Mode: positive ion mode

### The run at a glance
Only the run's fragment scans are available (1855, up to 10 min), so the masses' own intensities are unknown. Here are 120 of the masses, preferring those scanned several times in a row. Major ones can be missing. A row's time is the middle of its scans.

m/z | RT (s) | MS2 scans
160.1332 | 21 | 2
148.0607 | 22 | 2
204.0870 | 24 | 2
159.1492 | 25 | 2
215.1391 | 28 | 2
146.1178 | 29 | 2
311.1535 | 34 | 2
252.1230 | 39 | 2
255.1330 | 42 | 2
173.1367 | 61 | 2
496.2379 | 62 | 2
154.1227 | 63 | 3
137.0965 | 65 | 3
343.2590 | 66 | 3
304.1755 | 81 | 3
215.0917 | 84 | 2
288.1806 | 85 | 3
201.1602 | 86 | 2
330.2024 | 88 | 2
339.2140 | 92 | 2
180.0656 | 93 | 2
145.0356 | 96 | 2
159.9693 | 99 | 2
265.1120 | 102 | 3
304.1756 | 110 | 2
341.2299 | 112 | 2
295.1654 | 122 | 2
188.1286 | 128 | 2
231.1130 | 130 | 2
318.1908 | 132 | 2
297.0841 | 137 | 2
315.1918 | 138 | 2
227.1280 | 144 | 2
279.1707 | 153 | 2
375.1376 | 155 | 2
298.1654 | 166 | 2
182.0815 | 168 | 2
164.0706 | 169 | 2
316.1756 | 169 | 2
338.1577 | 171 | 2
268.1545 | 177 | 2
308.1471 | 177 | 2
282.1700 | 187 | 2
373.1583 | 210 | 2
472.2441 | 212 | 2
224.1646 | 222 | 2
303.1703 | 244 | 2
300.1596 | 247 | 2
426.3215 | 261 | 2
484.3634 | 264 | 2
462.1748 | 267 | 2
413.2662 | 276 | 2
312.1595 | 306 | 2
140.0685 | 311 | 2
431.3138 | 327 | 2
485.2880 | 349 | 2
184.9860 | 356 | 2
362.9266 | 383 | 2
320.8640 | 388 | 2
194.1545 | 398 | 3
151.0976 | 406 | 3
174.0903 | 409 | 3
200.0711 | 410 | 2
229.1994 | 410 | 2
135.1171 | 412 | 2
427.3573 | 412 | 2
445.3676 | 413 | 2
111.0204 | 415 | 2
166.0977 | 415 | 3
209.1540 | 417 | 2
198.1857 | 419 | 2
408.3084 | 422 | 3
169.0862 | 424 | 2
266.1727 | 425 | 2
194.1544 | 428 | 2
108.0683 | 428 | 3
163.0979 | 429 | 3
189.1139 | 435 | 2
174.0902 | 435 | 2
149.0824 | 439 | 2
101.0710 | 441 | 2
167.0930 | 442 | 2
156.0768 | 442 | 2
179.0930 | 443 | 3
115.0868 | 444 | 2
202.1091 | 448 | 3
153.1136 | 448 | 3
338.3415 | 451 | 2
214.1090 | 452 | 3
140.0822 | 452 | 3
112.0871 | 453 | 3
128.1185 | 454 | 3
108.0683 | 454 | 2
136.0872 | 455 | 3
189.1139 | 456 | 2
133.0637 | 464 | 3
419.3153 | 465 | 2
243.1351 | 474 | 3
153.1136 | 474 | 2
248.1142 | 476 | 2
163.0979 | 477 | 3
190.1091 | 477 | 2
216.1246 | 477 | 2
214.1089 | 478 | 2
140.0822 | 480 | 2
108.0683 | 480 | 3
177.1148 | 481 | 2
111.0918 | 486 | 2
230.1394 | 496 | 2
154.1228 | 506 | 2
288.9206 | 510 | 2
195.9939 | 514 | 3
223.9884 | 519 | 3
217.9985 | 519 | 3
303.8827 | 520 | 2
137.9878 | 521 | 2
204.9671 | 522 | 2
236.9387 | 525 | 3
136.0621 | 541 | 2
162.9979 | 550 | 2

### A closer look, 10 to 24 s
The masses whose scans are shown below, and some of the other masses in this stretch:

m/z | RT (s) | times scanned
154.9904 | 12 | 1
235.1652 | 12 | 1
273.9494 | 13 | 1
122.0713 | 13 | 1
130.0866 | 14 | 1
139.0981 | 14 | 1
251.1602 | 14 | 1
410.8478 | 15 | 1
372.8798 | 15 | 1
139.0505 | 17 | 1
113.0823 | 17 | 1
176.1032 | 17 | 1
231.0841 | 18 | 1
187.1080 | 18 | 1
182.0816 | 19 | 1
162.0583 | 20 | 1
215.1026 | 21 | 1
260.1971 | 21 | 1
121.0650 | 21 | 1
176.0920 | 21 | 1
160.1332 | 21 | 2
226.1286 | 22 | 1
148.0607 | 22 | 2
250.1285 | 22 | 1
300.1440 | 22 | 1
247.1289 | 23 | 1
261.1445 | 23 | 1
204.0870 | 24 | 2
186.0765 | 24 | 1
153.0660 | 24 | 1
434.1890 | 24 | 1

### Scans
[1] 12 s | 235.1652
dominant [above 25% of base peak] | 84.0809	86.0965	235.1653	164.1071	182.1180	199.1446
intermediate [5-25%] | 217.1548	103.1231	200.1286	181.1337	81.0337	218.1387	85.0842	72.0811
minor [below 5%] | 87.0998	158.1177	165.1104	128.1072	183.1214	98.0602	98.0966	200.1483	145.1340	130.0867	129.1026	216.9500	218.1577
The ion is C10H23N2O4+. Confidence 1.00.
Assigned peaks: m/z 235.1653 precursor; m/z 218.1387 C10H20NO4+ loss of NH3; m/z 217.1548 C10H21N2O3+ loss of H2O; m/z 200.1286 C10H18NO3+ loss of H2O + NH3; m/z 199.1446 C10H19N2O2+ loss of 2 H2O; m/z 182.1180 C10H16NO2+ loss of 2 H2O + NH3; m/z 181.1337 C10H17N2O+ loss of 3 H2O; m/z 164.1071 C10H14NO+; m/z 158.1177 C8H16NO2+ loss of C2H7NO2; m/z 103.1231 C5H15N2+; m/z 86.0965 C5H12N+; m/z 84.0809 C5H10N+; m/z 81.0337 C5H5O+; m/z 72.0811 C4H10N+

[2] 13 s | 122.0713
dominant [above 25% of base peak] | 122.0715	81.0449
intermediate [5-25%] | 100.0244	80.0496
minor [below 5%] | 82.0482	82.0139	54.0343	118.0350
The ion is C6H8N3+. Confidence 1.00.
Assigned peaks: m/z 122.0715 precursor; m/z 81.0449 C4H5N2+ loss of C2H3N; m/z 80.0496 C5H6N+ loss of CH2N2

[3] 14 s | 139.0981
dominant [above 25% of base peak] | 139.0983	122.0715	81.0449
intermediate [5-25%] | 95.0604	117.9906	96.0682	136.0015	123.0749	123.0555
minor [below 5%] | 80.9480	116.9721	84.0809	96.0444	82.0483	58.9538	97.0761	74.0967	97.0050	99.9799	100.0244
The ion is C6H11N4+. Confidence 1.00.
Assigned peaks: m/z 139.0983 precursor; m/z 122.0715 C6H8N3+ loss of NH3; m/z 95.0604 C5H7N2+ loss of CH4N2; m/z 81.0449 C4H5N2+ loss of C2H6N2

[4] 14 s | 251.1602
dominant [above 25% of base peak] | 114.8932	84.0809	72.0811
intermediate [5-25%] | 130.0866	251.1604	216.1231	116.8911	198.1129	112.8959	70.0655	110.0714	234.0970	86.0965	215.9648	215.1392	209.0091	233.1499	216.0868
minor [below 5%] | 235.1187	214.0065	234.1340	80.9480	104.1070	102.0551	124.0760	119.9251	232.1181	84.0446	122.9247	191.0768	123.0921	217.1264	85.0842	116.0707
Ion C10H23N2O5+, likely [M+H]+ of C10H22N2O5; structure open. Confidence 0.91.
Structure candidates for C10H22N2O5 [M+H]+, most likely first: NCCCCNCC(=O)C(O)C(O)C(O)CO (in silico) (0.08); NCCCCNCC1(O)OCC(O)C(O)C1O (in silico) (0.05); NCCCCNCC1(O)OC(CO)C(O)C1O (in silico) (0.04); not listed (0.83)
Assigned peaks: m/z 251.1604 precursor; m/z 233.1499 C10H21N2O4+ loss of H2O; m/z 216.1231 C10H18NO4+ loss of H2O + NH3; m/z 215.1392 C10H19N2O3+ loss of 2 H2O; m/z 198.1129 C10H16NO3+ loss of 2 H2O + NH3; m/z 130.0866 C6H12NO2+; m/z 86.0965 C5H12N+; m/z 84.0809 C5H10N+; m/z 72.0811 C4H10N+; m/z 70.0655 C4H8N+

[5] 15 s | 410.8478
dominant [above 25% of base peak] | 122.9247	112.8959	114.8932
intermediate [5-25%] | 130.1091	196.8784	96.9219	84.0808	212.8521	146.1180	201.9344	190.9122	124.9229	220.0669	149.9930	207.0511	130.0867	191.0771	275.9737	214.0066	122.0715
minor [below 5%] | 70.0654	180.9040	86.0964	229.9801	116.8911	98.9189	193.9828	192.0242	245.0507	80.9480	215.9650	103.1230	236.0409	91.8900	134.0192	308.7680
Low-mass fragments fit 146.1180 C7H16NO2+, 130.0867 C6H12NO2+, 122.0715 C6H8N3+, 84.0808 C5H10N+.

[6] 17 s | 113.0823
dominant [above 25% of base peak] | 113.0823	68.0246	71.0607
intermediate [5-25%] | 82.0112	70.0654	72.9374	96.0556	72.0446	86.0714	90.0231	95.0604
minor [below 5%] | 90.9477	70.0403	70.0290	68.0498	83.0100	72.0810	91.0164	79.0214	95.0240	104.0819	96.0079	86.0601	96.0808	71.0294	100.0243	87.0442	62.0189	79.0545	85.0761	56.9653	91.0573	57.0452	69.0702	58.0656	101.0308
Ion C4H9N4+, likely [M+H]+ of C4H8N4; structure open. Confidence 0.92.
Assigned peaks: m/z 113.0823 precursor; m/z 96.0556 C4H6N3+ loss of NH3; m/z 86.0714 C3H8N3+ loss of HCN; m/z 71.0607 C3H7N2+ loss of CH2N2

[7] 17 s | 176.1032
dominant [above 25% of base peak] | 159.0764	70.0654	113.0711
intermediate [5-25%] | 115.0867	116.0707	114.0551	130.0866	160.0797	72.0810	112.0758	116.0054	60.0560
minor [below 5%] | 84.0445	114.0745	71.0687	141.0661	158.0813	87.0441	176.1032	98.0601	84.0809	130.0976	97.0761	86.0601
C6H13N3O3, seen as [M+H]+. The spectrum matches Citrulline, NC(=O)NCCCC(N)C(=O)O (MSI level 2).
Assigned peaks: m/z 176.1032 precursor; m/z 159.0764 C6H11N2O3+ loss of NH3; m/z 141.0661 C6H9N2O2+ loss of H2O + NH3; m/z 130.0976 C5H12N3O+ loss of CH2O2; m/z 116.0707 C5H10NO2+ loss of CH4N2O; m/z 115.0867 C5H11N2O+ loss of CH3NO2; m/z 114.0551 C5H8NO2+ loss of CH6N2O; m/z 113.0711 C5H9N2O+ loss of CH5NO2; m/z 97.0761 C5H9N2+ loss of CH5NO3; m/z 86.0601 C4H8NO+ loss of C2H6N2O2; m/z 70.0654 C4H8N+

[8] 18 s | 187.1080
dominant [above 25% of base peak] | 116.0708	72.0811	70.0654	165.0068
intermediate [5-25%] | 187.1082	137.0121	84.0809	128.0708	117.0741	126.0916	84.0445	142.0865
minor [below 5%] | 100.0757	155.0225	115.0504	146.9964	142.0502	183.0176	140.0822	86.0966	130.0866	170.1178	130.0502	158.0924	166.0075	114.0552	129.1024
Ion C8H15N2O3+, likely [M+H]+ of C8H14N2O3; structure open. Confidence 0.77.
Structure candidates for C8H14N2O3 [M+H]+, most likely first: Alanyl-proline, CC(N)C(=O)N1CCCC1C(=O)O (0.29); 1-[2-(methylamino)acetyl]pyrrolidine-2-carboxylic acid, CNCC(=O)N1CCCC1C(=O)O (0.03); not listed (0.68)
Assigned peaks: m/z 187.1082 precursor; m/z 142.0865 C7H12NO2+ loss of CH3NO; m/z 128.0708 C6H10NO2+ loss of C2H5NO; m/z 126.0916 C7H12NO+ loss of CH3NO2; m/z 116.0708 C5H10NO2+ loss of C3H5NO; m/z 100.0757 C5H10NO+ loss of C3H5NO2; m/z 84.0809 C5H10N+; m/z 84.0445 C4H6NO+; m/z 72.0811 C4H10N+; m/z 70.0654 C4H8N+

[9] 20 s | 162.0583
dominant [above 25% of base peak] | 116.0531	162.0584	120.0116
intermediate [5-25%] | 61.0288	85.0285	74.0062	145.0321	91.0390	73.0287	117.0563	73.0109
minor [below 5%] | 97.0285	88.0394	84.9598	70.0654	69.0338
Tentatively S-allyl-L-cysteine, C=CCSCC(N)C(=O)O (C6H11NO2S, [M+H]+). Confidence 0.57.
Structure candidates for C6H11NO2S [M+H]+, most likely first: S-allyl-L-cysteine, C=CCSCC(N)C(=O)O (0.57); 6-methylthiomorpholine-3-carboxylic acid, CC1CNC(C(=O)O)CS1 (0.05); 5-methylthiomorpholine-3-carboxylic acid, CC1CSCC(C(=O)O)N1 (0.03); not listed (0.35)
Assigned peaks: m/z 162.0584 precursor; m/z 145.0321 C6H9O2S+ loss of NH3; m/z 120.0116 C3H6NO2S+ loss of C3H6; m/z 116.0531 C5H10NS+ loss of CH2O2; m/z 97.0285 C5H5O2+; m/z 88.0394 C3H6NO2+ loss of C3H6S; m/z 85.0285 C4H5O2+ loss of C2H7NS; m/z 74.0062 C2H4NS+ loss of C4H8O2; m/z 73.0287 C3H5O2+ loss of C3H7NS; m/z 73.0109 C3H5S+ loss of C3H7NO2; m/z 61.0288 C2H5O2+

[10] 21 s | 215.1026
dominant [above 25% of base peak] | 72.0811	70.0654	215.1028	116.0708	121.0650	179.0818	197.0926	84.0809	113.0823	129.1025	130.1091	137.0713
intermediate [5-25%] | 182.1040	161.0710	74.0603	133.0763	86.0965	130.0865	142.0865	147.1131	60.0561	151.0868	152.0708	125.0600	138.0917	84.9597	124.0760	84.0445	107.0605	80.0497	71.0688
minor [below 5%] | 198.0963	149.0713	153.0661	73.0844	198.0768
Ion C9H15N2O4+, likely [M+H]+ of C9H14N2O4; structure open. Confidence 0.93.
Assigned peaks: m/z 215.1028 precursor; m/z 198.0768 C9H12NO4+ loss of NH3; m/z 197.0926 C9H13N2O3+ loss of H2O; m/z 179.0818 C9H11N2O2+ loss of 2 H2O; m/z 161.0710 C9H9N2O+ loss of 3 H2O; m/z 153.0661 C7H9N2O2+ loss of C2H6O2; m/z 152.0708 C8H10NO2+ loss of CH5NO2; m/z 151.0868 C8H11N2O+ loss of CH2O2 + H2O; m/z 149.0713 C8H9N2O+; m/z 142.0865 C7H12NO2+ loss of C2H3NO2; m/z 138.0917 C8H12NO+ loss of CH3NO3; m/z 137.0713 C7H9N2O+ loss of C2H6O3; m/z 133.0763 C8H9N2+; m/z 130.0865 C6H12NO2+ loss of C3H3NO2; m/z 129.1025 C6H13N2O+ loss of C3H2O3; m/z 125.0600 C7H9O2+ loss of C2H6N2O2; m/z 124.0760 C7H10NO+ loss of C2H5NO3; m/z 121.0650 C8H9O+ loss of CH6N2O3; m/z 116.0708 C5H10NO2+ loss of C4H5NO2; m/z 107.0605 C6H7N2+; m/z 86.0965 C5H12N+; m/z 84.0809 C5H10N+; m/z 84.0445 C4H6NO+; m/z 80.0497 C5H6N+; m/z 74.0603 C3H8NO+; m/z 72.0811 C4H10N+; m/z 70.0654 C4H8N+

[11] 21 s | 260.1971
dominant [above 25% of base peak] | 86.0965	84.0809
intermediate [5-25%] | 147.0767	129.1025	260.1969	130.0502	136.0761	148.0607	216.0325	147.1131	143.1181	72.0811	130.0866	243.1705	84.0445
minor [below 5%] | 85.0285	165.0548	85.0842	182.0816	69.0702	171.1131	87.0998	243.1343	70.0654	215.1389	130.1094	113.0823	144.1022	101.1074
Ion C12H26N3O3+, likely [M+H]+ of C12H25N3O3; structure open. Confidence 0.96.
Structure candidates for C12H25N3O3 [M+H]+, most likely first: isoleucyl-lysine, CCC(C)C(N)C(=O)NC(CCCCN)C(=O)O (0.17); leucyllysine, CC(C)CC(N)C(=O)NC(CCCCN)C(=O)O (0.10); H-Lys-Leu-OH, CC(C)CC(NC(=O)C(N)CCCCN)C(=O)O (0.04); Lysyl-Isoleucine, CCC(C)C(NC(=O)C(N)CCCCN)C(=O)O (0.04); not listed (0.65)
Assigned peaks: m/z 260.1969 precursor; m/z 243.1705 C12H23N2O3+ loss of NH3; m/z 147.1131 C6H15N2O2+; m/z 147.0767 C5H11N2O3+; m/z 143.1181 C7H15N2O+; m/z 136.0761 C8H10NO+; m/z 130.0866 C6H12NO2+; m/z 130.0502 C5H8NO3+; m/z 129.1025 C6H13N2O+; m/z 86.0965 C5H12N+; m/z 85.0285 C4H5O2+; m/z 84.0809 C5H10N+; m/z 84.0445 C4H6NO+; m/z 72.0811 C4H10N+

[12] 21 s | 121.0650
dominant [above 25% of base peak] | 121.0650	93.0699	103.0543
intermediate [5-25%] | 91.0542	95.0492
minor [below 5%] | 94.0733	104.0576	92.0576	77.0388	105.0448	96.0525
The ion is C8H9O+. Confidence 1.00.
Assigned peaks: m/z 121.0650 precursor; m/z 103.0543 C8H7+ loss of H2O; m/z 95.0492 C6H7O+ loss of C2H2; m/z 93.0699 C7H9+ loss of CO; m/z 91.0542 C7H7+ loss of CH2O; m/z 77.0388 C6H5+ loss of C2H4O

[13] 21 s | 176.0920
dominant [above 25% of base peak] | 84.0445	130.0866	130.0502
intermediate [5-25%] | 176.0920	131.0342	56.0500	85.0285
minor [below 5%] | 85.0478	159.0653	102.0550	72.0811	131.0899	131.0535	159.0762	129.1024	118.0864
[M+H]+ of C7H13NO4, probably Poly(gamma-ethyl L-glutamate), CCOC(=O)CCC(N)C(=O)O. Confidence 0.76.
Structure candidates for C7H13NO4 [M+H]+, most likely first: Poly(gamma-ethyl L-glutamate), CCOC(=O)CCC(N)C(=O)O (0.76); not listed (0.24)
Assigned peaks: m/z 176.0920 precursor; m/z 159.0653 C7H11O4+ loss of NH3; m/z 131.0342 C5H7O4+ loss of C2H7N; m/z 130.0866 C6H12NO2+ loss of CH2O2; m/z 130.0502 C5H8NO3+ loss of C2H6O; m/z 102.0550 C4H8NO2+ loss of C3H6O2; m/z 85.0285 C4H5O2+ loss of C3H9NO2; m/z 84.0445 C4H6NO+ loss of C3H8O3; m/z 56.0500 C3H6N+

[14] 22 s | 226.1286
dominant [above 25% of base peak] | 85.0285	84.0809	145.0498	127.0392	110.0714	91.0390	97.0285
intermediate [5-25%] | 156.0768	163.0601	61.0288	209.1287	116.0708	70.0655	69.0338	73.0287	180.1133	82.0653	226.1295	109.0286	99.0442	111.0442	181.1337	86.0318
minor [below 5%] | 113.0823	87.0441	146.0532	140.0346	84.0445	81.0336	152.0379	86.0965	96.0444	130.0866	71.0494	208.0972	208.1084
The ion is C8H20NO6+. Confidence 0.99.
Assigned peaks: m/z 226.1295 precursor; m/z 163.0601 C6H11O5+; m/z 145.0498 C6H9O4+; m/z 127.0392 C6H7O3+; m/z 111.0442 C6H7O2+; m/z 109.0286 C6H5O2+; m/z 99.0442 C5H7O2+; m/z 97.0285 C5H5O2+; m/z 91.0390 C3H7O3+; m/z 87.0441 C4H7O2+; m/z 85.0285 C4H5O2+; m/z 73.0287 C3H5O2+; m/z 69.0338 C4H5O+; m/z 61.0288 C2H5O2+

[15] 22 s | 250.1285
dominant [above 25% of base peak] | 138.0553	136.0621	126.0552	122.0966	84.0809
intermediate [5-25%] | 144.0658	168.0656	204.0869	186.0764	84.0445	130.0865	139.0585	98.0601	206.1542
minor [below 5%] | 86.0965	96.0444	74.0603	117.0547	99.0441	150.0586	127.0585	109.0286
Ion C10H20NO6+, likely [M+H]+ of C10H19NO6; structure open. Confidence 0.79.
Structure candidates for C10H19NO6 [M+H]+, most likely first: CCOC1OC(CO)C(O)C(O)C1NC(C)=O (0.17); not listed (0.83)
Assigned peaks: m/z 204.0869 C8H14NO5+ loss of C2H6O; m/z 186.0764 C8H12NO4+; m/z 168.0656 C8H10NO3+; m/z 144.0658 C6H10NO3+; m/z 138.0553 C7H8NO2+; m/z 130.0865 C6H12NO2+; m/z 126.0552 C6H8NO2+; m/z 122.0966 C8H12N+; m/z 98.0601 C5H8NO+; m/z 96.0444 C5H6NO+; m/z 86.0965 C5H12N+; m/z 84.0809 C5H10N+; m/z 84.0445 C4H6NO+

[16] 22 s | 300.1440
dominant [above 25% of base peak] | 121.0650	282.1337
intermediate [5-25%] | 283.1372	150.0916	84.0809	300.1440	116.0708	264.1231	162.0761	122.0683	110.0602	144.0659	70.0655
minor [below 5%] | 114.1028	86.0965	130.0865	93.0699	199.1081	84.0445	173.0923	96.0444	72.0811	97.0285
Ion C14H22NO6+, likely [M+H]+ of C14H21NO6; structure open. Confidence 0.98.
Structure candidates for C14H21NO6 [M+H]+, most likely first: OCC1OC(O)(CNCCc2ccc(O)cc2)C(O)C1O (in silico) (0.07); O=C(CNCCc1ccc(O)cc1)C(O)C(O)C(O)CO (in silico) (0.07); not listed (0.86)
Assigned peaks: m/z 300.1440 precursor; m/z 282.1337 C14H20NO5+ loss of H2O; m/z 264.1231 C14H18NO4+ loss of 2 H2O; m/z 162.0761 C6H12NO4+; m/z 150.0916 C9H12NO+; m/z 144.0659 C6H10NO3+; m/z 121.0650 C8H9O+; m/z 116.0708 C5H10NO2+; m/z 110.0602 C6H8NO+; m/z 84.0809 C5H10N+; m/z 70.0655 C4H8N+

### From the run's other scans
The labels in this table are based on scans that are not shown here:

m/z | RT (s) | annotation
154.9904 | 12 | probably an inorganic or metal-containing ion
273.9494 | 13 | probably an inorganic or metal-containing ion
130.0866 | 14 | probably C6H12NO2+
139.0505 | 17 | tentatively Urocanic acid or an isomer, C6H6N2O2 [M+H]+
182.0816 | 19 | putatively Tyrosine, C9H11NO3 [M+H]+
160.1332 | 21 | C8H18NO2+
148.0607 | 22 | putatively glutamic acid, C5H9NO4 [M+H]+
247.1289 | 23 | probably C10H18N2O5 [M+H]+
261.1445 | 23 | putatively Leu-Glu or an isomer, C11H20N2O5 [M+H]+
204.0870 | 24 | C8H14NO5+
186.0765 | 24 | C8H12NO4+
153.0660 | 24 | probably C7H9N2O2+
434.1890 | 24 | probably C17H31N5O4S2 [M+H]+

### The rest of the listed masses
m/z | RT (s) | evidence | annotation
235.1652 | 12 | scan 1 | C10H23N2O4+
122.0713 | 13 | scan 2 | C6H8N3+
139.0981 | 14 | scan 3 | C6H11N4+
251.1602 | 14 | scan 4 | probably C10H22N2O5 [M+H]+
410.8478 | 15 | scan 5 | unknown
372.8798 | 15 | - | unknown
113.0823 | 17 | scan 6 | probably C4H8N4 [M+H]+
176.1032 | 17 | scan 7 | putatively Citrulline, C6H13N3O3 [M+H]+
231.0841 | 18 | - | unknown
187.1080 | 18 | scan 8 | probably C8H14N2O3 [M+H]+
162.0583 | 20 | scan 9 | tentatively S-allyl-L-cysteine, C6H11NO2S [M+H]+
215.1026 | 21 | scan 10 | probably C9H14N2O4 [M+H]+
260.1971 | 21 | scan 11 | probably C12H25N3O3 [M+H]+
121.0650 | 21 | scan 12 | C8H9O+
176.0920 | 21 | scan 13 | likely Poly(gamma-ethyl L-glutamate), C7H13NO4 [M+H]+
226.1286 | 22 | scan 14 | C8H20NO6+
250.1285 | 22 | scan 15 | probably C10H19NO6 [M+H]+
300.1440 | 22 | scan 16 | probably C14H21NO6 [M+H]+